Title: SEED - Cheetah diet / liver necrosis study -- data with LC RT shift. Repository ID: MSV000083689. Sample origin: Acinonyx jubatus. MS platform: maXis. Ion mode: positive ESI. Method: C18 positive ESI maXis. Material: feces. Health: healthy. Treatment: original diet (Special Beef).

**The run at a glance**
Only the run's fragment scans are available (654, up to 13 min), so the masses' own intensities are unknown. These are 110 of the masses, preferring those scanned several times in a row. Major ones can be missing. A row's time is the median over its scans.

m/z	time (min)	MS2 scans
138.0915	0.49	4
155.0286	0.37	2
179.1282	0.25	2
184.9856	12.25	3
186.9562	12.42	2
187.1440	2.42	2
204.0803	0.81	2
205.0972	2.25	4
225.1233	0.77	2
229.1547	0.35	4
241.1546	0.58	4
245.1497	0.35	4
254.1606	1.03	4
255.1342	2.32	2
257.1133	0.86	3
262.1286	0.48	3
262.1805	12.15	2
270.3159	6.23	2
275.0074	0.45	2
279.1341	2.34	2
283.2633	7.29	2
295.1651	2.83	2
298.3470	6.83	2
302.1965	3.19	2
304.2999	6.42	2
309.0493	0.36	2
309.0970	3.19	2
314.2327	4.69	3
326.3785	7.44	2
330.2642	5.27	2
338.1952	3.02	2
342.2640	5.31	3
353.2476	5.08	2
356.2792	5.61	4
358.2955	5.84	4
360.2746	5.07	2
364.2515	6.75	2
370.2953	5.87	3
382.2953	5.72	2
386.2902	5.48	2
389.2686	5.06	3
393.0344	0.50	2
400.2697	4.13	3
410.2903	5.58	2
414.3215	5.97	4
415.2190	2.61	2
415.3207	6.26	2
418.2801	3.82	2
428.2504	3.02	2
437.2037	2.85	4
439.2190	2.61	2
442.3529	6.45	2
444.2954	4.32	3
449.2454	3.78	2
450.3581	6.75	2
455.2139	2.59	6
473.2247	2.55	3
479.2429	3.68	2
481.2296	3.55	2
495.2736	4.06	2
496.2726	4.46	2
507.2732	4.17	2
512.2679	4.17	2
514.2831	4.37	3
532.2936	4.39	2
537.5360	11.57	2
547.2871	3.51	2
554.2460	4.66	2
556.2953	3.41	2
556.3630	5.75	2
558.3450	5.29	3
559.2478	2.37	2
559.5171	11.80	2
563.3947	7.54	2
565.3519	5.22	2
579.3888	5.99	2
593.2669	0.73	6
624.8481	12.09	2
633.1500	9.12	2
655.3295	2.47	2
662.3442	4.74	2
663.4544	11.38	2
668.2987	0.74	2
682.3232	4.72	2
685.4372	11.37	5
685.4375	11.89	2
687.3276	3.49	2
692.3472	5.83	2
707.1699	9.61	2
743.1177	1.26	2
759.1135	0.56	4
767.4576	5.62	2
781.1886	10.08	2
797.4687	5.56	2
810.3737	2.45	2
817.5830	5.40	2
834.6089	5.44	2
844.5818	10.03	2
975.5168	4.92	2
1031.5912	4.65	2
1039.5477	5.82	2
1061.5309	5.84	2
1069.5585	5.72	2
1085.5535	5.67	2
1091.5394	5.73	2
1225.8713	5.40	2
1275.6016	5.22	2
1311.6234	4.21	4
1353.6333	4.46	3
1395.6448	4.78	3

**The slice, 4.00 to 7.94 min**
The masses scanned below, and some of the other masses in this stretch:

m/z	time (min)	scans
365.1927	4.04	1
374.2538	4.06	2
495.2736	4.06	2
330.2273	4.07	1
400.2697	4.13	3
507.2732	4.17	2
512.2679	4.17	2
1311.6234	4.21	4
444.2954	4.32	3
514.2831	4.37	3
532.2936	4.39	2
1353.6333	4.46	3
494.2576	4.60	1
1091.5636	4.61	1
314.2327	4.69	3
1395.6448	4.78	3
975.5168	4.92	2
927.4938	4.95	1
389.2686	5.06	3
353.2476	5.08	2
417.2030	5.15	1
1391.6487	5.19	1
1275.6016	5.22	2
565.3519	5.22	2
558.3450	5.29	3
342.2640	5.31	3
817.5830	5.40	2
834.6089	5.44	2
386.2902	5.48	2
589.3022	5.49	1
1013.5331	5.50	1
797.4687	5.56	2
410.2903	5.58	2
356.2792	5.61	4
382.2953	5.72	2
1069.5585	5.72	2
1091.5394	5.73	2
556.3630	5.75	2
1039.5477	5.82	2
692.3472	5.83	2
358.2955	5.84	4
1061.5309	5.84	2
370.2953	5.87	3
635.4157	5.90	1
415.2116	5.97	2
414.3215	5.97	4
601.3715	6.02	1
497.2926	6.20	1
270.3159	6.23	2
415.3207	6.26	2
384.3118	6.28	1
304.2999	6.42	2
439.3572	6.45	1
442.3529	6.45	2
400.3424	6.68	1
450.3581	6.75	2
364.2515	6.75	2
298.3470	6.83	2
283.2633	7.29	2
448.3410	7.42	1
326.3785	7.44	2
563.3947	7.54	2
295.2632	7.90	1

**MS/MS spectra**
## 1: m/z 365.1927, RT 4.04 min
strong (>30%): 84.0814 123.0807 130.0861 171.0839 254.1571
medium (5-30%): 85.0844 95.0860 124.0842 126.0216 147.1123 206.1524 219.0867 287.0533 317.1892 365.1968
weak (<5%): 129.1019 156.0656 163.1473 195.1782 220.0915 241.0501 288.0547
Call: Likely formula C16H32N2O3S2 ([M+H]+, ion C16H33N2O3S2+). Likely class: Carboxylic acids and derivatives.
Fragment ions:
365.1968 = C16H33N2O3S2+ precursor
317.1892 = C15H29N2O3S+
254.1571 = C14H24NOS+
219.0867 = C10H19OS2+
171.0839 = C9H15OS+
163.1473 = C12H19+
156.0656 = C7H10NO3+
147.1123 = C6H15N2O2+
130.0861 = C6H12NO2+
129.1019 = C6H13N2O+
126.0216 = C2H8NO3S+
123.0807 = C8H11O+
95.0860 = C7H11+
84.0814 = C5H10N+
Ranked candidates for C16H32N2O3S2 [M+H]+:
CSCCC(CCCCC(=O)NCCCCC(N)C(=O)O)SC (in silico): 18%
other: 82%

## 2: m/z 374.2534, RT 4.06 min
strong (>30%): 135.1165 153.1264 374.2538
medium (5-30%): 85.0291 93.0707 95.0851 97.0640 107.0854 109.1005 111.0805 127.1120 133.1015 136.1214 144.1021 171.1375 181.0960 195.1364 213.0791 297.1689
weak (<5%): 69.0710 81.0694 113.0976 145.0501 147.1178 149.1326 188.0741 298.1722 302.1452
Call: Likely formula C19H35NO6 ([M+H]+, ion C19H36NO6+).
Fragment ions:
374.2538 = C19H36NO6+ precursor
297.1689 = C16H25O5+
171.1375 = C10H19O2+
149.1326 = C11H17+
147.1178 = C11H15+
145.0501 = C6H9O4+
144.1021 = C7H14NO2+
135.1165 = C10H15+
133.1015 = C10H13+
127.1120 = C8H15O+
111.0805 = C7H11O+
109.1005 = C8H13+
107.0854 = C8H11+
97.0640 = C6H9O+
95.0851 = C7H11+
93.0707 = C7H9+
85.0291 = C4H5O2+
81.0694 = C6H9+
Ranked candidates for C19H35NO6 [M+H]+:
CCCCCC(O)C1CCC(CC(=O)OC(CC(=O)[O-])C[N+](C)(C)C)O1 (in silico): 12%
other: 88%

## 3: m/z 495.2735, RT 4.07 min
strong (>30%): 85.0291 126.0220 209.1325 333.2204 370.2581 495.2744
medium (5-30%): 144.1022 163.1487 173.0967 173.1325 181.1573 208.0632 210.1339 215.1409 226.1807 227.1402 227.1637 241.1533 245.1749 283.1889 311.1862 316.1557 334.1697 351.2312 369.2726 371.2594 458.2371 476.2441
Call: Likely formula C22H42N2O8S ([M+H]+, ion C22H43N2O8S+). A better scan would help confirm this.
Fragment ions:
495.2744 = C22H43N2O8S+ precursor
370.2581 = C20H36NO5+
351.2312 = C16H35N2O4S+
333.2204 = C16H33N2O3S+
311.1862 = C17H27O5+
245.1749 = C13H25O4+
227.1637 = C13H23O3+
226.1807 = C13H24NO2+
173.1325 = C13H17+
173.0967 = C12H13O+
163.1487 = C12H19+
144.1022 = C7H14NO2+
126.0220 = C2H8NO3S+
85.0291 = C4H5O2+
Ranked candidates for C22H42N2O8S [M+H]+:
C[N+](C)(C)CC(CC(=O)[O-])OC(=O)CCCCCCCCCCCC(=O)NCCS(=O)(=O)O (in silico): 17%
other: 83%

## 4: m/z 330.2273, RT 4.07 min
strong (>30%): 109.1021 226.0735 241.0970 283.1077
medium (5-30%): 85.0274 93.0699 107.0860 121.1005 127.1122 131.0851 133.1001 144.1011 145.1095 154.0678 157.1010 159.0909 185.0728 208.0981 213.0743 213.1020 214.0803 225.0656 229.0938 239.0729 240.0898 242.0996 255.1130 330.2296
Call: The ion is C17H32NO5+. A better scan would help confirm this. Some main peaks are unassigned, so the spectrum may be mixed.

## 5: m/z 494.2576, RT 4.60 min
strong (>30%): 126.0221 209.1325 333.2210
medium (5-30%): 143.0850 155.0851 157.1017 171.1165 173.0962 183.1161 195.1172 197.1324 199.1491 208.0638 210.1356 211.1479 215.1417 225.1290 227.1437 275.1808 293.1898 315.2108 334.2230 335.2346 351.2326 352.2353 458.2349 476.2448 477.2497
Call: Level 3: related to the [M+H]+ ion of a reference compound, CC(CCC(=O)NCCS(=O)(=O)O)C1CCC2C3C=CC4CC(=O)CCC4(C)C3CC(O)C12C, with -H2 (-2.0157 Da). Likely C26H39NO6S, observed as [M+H]+. The scaffold is a hypothesis.
Fragment ions:
458.2349 = C26H36NO4S+
351.2326 = C24H31O2+
333.2210 = C24H29O+
315.2108 = C24H27+
227.1437 = C16H19O+
211.1479 = C16H19+
209.1325 = C16H17+
208.0638 = C7H14NO4S+
199.1491 = C15H19+
197.1324 = C15H17+
195.1172 = C15H15+
183.1161 = C14H15+
173.0962 = C12H13O+
171.1165 = C13H15+
157.1017 = C12H13+
155.0851 = C12H11+
143.0850 = C11H11+
126.0221 = C2H8NO3S+

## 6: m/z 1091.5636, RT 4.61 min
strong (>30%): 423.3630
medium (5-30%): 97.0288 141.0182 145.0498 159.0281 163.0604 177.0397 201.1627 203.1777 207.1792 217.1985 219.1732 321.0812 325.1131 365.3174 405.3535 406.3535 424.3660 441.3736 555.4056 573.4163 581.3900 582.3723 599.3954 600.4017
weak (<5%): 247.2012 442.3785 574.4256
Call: Likely formula C53H86O23 ([M+H]+, ion C53H87O23+).
Fragment ions:
441.3736 = C30H49O2+
423.3630 = C30H47O+
325.1131 = C12H21O10+
321.0812 = C12H17O10+
177.0397 = C6H9O6+
163.0604 = C6H11O5+
159.0281 = C6H7O5+
145.0498 = C6H9O4+
141.0182 = C6H5O4+
97.0288 = C5H5O2+
Ranked candidates for C53H86O23 [M+H]+:
CC1(C)CC(OC2OCC(O)C(O)C2O)C2(C)CCC3(C)C(=CCC4C5(C)CCC(OC6OC(C(=O)O)C(O)C(O)C6OC6OC(CO)C(O)C(O)C6OC6OC(CO)C(O)C(O)C6O)C(C)(CO)C5CCC43C)C2C1 (in silico): 9%
CC1(C)CC2C3=CCC4C5(C)CCC(OC6OC(C(=O)O)C(O)C(O)C6OC6OC(CO)C(O)C(O)C6OC6OC(CO)C(O)C(O)C6O)C(C)(CO)C5CCC4(C)C3(C)CCC2(C)CC1OC1OCC(O)C(O)C1O: 8%
other: 83%

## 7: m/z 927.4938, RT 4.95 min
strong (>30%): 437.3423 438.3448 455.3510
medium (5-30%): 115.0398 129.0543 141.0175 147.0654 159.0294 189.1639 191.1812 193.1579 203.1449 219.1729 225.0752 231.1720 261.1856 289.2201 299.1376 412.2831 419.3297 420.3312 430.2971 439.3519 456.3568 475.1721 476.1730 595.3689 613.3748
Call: Likely formula C47H74O18 ([M+H]+, ion C47H75O18+). Likely class: Prenol lipids.
Fragment ions:
613.3748 = C36H53O8+
595.3689 = C29H55O12+
455.3510 = C30H47O3+
437.3423 = C30H45O2+
412.2831 = C23H40O6+•
261.1856 = C17H25O2+
225.0752 = C11H13O5+
193.1579 = C13H21O+
189.1639 = C14H21+
159.0294 = C6H7O5+
147.0654 = C6H11O4+
141.0175 = C6H5O4+
129.0543 = C6H9O3+
115.0398 = C5H7O3+

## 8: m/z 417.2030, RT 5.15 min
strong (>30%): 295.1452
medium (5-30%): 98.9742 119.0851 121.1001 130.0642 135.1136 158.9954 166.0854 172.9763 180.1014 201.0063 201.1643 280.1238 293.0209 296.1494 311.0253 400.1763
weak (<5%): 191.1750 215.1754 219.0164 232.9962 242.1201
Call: Neutral losses: NH3 to 400.1763. Fragments with one fitting formula: 119.0851 C9H11+. Formula: undetermined. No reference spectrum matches.

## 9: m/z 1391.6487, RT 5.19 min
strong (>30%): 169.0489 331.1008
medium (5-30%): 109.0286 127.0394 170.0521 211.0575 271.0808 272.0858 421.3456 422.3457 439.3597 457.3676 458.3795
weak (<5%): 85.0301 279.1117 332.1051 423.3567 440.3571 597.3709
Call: Fragments with one fitting formula: 127.0394 C6H7O3+, 109.0286 C6H5O2+. Formula: undetermined. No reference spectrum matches.

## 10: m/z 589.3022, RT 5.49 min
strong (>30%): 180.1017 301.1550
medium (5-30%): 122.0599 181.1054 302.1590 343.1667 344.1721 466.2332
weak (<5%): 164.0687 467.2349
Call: Likely formula C33H40N4O6 ([M+H]+, ion C33H41N4O6+). Likely class: Tetrapyrroles and derivatives.
Fragment ions:
466.2332 = C26H32N3O5+
301.1550 = C17H21N2O3+
180.1017 = C10H14NO2+
122.0599 = C7H8NO+
Ranked candidates for C33H40N4O6 [M+H]+:
C=CC1=C(C)C(Cc2[nH]c(Cc3[nH]c(CC4NC(=O)C(C)=C4C=C)c(C)c3CCC(=O)O)c(CCC(=O)O)c2C)NC1=O: 40%
C=CC1=C(C)C(Cc2[nH]c(Cc3[nH]c(CC4NC(=O)C(C=C)=C4C)c(C)c3CCC(=O)O)c(CCC(=O)O)c2C)NC1=O (in silico): 3%
other: 57%

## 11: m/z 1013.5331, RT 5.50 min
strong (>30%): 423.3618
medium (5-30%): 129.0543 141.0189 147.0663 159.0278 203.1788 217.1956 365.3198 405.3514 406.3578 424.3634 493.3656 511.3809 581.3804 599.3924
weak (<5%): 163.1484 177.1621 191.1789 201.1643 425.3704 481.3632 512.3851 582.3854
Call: Likely formula C51H80O20 ([M+H]+, ion C51H81O20+). Likely class: Prenol lipids.
Fragment ions:
423.3618 = C30H47O+
405.3514 = C30H45+
365.3198 = C27H41+
217.1956 = C16H25+
203.1788 = C15H23+
201.1643 = C15H21+
191.1789 = C14H23+
163.1484 = C12H19+
141.0189 = C6H5O4+
129.0543 = C6H9O3+
Ranked candidates for C51H80O20 [M+H]+:
CC1OC(OC2C(OC3C(OC4CCC5(C)C(CCC6(C)C5CC=C5C7CC(C)(C)CC(OC=CC(=O)O)C7(C)CCC56C)C4(C)CO)OC(C(=O)O)C(O)C3O)OC(CO)C(O)C2O)C(O)C(O)C1O: 45%
other: 55%

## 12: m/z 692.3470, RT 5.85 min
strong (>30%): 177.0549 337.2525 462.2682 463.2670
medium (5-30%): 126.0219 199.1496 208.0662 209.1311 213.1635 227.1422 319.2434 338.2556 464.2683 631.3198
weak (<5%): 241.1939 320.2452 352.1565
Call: Likely formula C36H53NO10S ([M+H]+, ion C36H54NO10S+). Likely class: Steroids and steroid derivatives.
Fragment ions:
463.2670 = C30H39O2S+
462.2682 = C26H40NO4S+
337.2525 = C24H33O+
227.1422 = C16H19O+
213.1635 = C16H21+
177.0549 = C10H9O3+
126.0219 = C2H8NO3S+
Ranked candidates for C36H53NO10S [M+H]+:
COc1cc(C=CC(=O)OC2CCC3(C)C(C2)CC(O)C2C3CC(O)C3(C)C(C(C)CCC(=O)NCCS(=O)(=O)O)CCC23)ccc1O (in silico): 17%
other: 83%

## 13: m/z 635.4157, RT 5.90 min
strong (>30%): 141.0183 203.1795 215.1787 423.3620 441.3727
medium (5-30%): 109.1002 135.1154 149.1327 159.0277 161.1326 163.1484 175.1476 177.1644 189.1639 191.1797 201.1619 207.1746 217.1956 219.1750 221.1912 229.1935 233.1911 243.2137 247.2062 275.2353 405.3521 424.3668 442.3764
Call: Likely formula C36H58O9 ([M+H]+, ion C36H59O9+).
Fragment ions:
441.3727 = C30H49O2+
423.3620 = C30H47O+
405.3521 = C30H45+
247.2062 = C17H27O+
233.1911 = C16H25O+
219.1750 = C15H23O+
217.1956 = C16H25+
215.1787 = C16H23+
207.1746 = C14H23O+
203.1795 = C15H23+
191.1797 = C14H23+
189.1639 = C14H21+
177.1644 = C13H21+
175.1476 = C13H19+
163.1484 = C12H19+
161.1326 = C12H17+
149.1327 = C11H17+
141.0183 = C6H5O4+
Ranked candidates for C36H58O9 [M+H]+:
soyasapogenol B 3-O-beta-glucuronide, CC1(C)CC(O)C2(C)CCC3(C)C(=CCC4C5(C)CCC(OC6OC(C(=O)O)C(O)C(O)C6O)C(C)(CO)C5CCC43C)C2C1: 17%
other: 83%

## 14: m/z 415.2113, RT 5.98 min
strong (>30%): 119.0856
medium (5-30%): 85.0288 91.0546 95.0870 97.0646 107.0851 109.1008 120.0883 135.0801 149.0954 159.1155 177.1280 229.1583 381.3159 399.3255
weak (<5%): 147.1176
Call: The ion is C24H31O6+.
Fragment ions:
229.1583 = C16H21O+
177.1280 = C12H17O+
149.0954 = C10H13O+
147.1176 = C11H15+
135.0801 = C9H11O+
119.0856 = C9H11+
109.1008 = C8H13+
107.0851 = C8H11+
97.0646 = C6H9O+
91.0546 = C7H7+
85.0288 = C4H5O2+

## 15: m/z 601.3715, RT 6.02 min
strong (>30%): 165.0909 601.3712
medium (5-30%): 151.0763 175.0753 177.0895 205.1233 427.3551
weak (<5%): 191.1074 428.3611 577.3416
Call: Likely formula C33H54O8 ([M+Na]+, ion C33H54NaO8+). Likely class: Steroids and steroid derivatives. Another ion of the same compound would help confirm this.
Fragment ions:
601.3712 = C33H54NaO8+ precursor
427.3551 = C27H48NaO2+
205.1233 = C13H17O2+
191.1074 = C12H15O2+
177.0895 = C9H14NaO2+
175.0753 = C11H11O2+
165.0909 = C10H13O2+
151.0763 = C9H11O2+

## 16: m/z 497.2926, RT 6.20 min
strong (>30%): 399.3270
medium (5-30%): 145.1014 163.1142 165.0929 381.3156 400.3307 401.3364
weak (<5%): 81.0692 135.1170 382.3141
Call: Likely formula C27H44O6S ([M+H]+, ion C27H45O6S+). Likely class: Steroids and steroid derivatives.
Fragment ions:
399.3270 = C27H43O2+
163.1142 = C8H19OS+
145.1014 = C11H13+
135.1170 = C10H15+
81.0692 = C6H9+

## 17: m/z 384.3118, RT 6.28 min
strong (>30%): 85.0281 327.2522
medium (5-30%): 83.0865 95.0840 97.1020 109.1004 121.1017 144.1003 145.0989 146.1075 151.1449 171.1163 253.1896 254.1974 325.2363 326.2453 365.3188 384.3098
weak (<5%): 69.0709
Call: Lipid CAR 15:1 (C22H42NO4, [M]+); chains and positions are not fixed.
Fragment ions:
384.3098 = C22H42NO4+ precursor
327.2522 = C19H35O4+
171.1163 = C13H15+
121.1017 = C9H13+
109.1004 = C8H13+
97.1020 = C7H13+
85.0281 = C4H5O2+
83.0865 = C6H11+

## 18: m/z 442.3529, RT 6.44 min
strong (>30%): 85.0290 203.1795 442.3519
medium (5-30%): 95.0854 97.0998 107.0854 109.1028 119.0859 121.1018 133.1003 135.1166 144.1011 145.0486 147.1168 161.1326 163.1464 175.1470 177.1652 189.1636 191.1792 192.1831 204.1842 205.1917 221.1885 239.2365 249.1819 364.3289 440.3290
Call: [M+H]+ of CAR 18:1;O, C25H47NO5 (rule-based lipid annotation). Only the carbons, unsaturation and extra oxygens of the chain are known.
Fragment ions:
442.3519 = C25H48NO5+ precursor
239.2365 = C16H31O+
203.1795 = C15H23+
191.1792 = C14H23+
189.1636 = C14H21+
161.1326 = C12H17+
147.1168 = C11H15+
144.1011 = C7H14NO2+
135.1166 = C10H15+
133.1003 = C10H13+
121.1018 = C9H13+
119.0859 = C9H11+
107.0854 = C8H11+
95.0854 = C7H11+
85.0290 = C4H5O2+

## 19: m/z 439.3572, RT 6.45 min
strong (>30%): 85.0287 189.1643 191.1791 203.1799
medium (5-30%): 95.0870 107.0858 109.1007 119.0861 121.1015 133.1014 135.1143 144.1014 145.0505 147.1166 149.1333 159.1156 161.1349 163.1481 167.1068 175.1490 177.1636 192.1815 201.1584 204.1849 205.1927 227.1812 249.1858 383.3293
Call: The ion is C30H47O2+. Likely class: Prenol lipids.
Fragment ions:
249.1858 = C16H25O2+
203.1799 = C15H23+
191.1791 = C14H23+
189.1643 = C14H21+
177.1636 = C13H21+
175.1490 = C13H19+
167.1068 = C10H15O2+
163.1481 = C12H19+
149.1333 = C11H17+
147.1166 = C11H15+
133.1014 = C10H13+
121.1015 = C9H13+
119.0861 = C9H11+
109.1007 = C8H13+
107.0858 = C8H11+
85.0287 = C4H5O2+

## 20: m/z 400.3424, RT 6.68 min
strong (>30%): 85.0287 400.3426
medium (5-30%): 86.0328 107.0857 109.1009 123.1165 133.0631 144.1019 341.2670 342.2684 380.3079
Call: Lipid: CAR 16:0 (C23H45NO4, [M+H]+).
Fragment ions:
400.3426 = C23H46NO4+ precursor
144.1019 = C7H14NO2+
123.1165 = C9H15+
109.1009 = C8H13+
107.0857 = C8H11+
85.0287 = C4H5O2+

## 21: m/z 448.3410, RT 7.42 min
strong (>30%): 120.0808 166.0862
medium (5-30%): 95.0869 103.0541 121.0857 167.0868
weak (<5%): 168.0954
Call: The ion is C27H46NO4+. Likely class: Carboxylic acids and derivatives.
Fragment ions:
166.0862 = C9H12NO2+
120.0808 = C8H10N+
103.0541 = C8H7+

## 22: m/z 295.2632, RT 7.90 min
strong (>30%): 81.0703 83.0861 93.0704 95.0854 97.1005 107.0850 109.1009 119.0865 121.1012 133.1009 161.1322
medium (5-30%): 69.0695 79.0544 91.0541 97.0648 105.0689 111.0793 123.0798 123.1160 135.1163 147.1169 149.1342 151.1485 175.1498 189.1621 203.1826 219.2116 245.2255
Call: The ion is C19H35O2+. Likely class: Fatty Acyls.
Fragment ions:
245.2255 = C18H29+
219.2116 = C16H27+
161.1322 = C12H17+
151.1485 = C11H19+
147.1169 = C11H15+
135.1163 = C10H15+
133.1009 = C10H13+
123.1160 = C9H15+
123.0798 = C8H11O+
121.1012 = C9H13+
119.0865 = C9H11+
109.1009 = C8H13+
107.0850 = C8H11+
97.1005 = C7H13+
97.0648 = C6H9O+
95.0854 = C7H11+
93.0704 = C7H9+
91.0541 = C7H7+
83.0861 = C6H11+
81.0703 = C6H9+
79.0544 = C6H7+
69.0695 = C5H9+

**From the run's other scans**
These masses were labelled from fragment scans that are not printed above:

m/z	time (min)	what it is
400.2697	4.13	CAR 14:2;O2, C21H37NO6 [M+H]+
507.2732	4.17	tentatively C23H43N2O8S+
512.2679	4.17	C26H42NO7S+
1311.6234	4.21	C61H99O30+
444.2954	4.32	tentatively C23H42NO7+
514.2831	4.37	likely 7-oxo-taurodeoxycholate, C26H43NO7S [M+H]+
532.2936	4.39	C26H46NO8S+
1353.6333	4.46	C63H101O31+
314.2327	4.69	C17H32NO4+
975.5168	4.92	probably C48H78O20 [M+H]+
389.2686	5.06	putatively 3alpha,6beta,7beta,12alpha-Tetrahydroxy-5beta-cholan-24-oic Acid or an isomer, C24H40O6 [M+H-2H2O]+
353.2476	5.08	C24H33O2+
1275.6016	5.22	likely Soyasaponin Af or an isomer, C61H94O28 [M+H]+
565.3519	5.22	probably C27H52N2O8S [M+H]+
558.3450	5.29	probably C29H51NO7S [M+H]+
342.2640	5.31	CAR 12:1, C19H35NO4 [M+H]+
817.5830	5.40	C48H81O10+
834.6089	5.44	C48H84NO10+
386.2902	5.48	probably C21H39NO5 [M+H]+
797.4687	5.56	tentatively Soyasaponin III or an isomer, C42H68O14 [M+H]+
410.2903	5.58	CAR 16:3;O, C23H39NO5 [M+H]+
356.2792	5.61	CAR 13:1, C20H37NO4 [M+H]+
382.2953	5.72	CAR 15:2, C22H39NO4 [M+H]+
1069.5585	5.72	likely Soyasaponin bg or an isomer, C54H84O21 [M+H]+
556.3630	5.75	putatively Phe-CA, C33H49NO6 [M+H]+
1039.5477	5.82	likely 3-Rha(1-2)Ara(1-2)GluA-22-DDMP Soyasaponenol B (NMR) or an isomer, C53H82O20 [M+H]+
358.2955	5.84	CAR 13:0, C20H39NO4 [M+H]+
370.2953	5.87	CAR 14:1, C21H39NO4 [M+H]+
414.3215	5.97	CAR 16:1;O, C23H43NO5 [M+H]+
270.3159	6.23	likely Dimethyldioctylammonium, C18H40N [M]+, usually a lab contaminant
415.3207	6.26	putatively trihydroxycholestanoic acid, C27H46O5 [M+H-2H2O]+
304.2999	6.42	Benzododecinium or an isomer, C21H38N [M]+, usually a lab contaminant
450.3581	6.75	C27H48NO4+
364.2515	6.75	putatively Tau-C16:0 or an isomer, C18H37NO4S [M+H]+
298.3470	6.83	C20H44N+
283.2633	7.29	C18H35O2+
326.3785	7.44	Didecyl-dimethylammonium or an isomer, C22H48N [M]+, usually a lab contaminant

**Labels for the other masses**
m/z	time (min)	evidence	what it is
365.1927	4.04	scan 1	probably C16H32N2O3S2 [M+H]+
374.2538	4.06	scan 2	probably C19H35NO6 [M+H]+
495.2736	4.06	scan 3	probably C22H42N2O8S [M+H]+
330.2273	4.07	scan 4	probably C17H32NO5+ (the spectrum may be mixed)
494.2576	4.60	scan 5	probably C26H39NO6S [M+H]+
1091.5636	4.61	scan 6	probably C53H86O23 [M+H]+
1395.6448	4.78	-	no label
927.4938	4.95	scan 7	probably C47H74O18 [M+H]+
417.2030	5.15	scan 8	no label
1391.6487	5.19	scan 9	no label
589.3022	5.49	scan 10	probably C33H40N4O6 [M+H]+
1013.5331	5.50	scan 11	probably C51H80O20 [M+H]+
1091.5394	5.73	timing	probably [M+Na]+ of the molecule that gives 1069.5585 (likely Soyasaponin bg or an isomer)
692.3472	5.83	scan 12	probably C36H53NO10S [M+H]+
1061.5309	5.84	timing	probably [M+Na]+ of the molecule that gives 1039.5477 (C53H82O20)
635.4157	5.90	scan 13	probably C36H58O9 [M+H]+
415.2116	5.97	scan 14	C24H31O6+
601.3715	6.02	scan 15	probably C33H54O8 [M+Na]+
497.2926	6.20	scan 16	probably C27H44O6S [M+H]+
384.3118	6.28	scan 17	CAR 15:1, C22H42NO4 [M]+
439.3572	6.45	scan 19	C30H47O2+
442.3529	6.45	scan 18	CAR 18:1;O, C25H47NO5 [M+H]+
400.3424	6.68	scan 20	CAR 16:0, C23H45NO4 [M+H]+
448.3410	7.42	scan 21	C27H46NO4+
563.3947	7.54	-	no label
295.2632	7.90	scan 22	C19H35O2+

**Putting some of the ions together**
- At 5.72 min, 2 masses probably come from one molecule, likely Soyasaponin bg or an isomer (C54H84O21): 1069.5585 [M+H]+ and 1091.5394 [M+Na]+.
- At 5.82 min, 2 masses probably come from one molecule, likely 3-Rha(1-2)Ara(1-2)GluA-22-DDMP Soyasaponenol B (NMR) or an isomer (C53H82O20): 1039.5477 [M+H]+ and 1061.5309 [M+Na]+.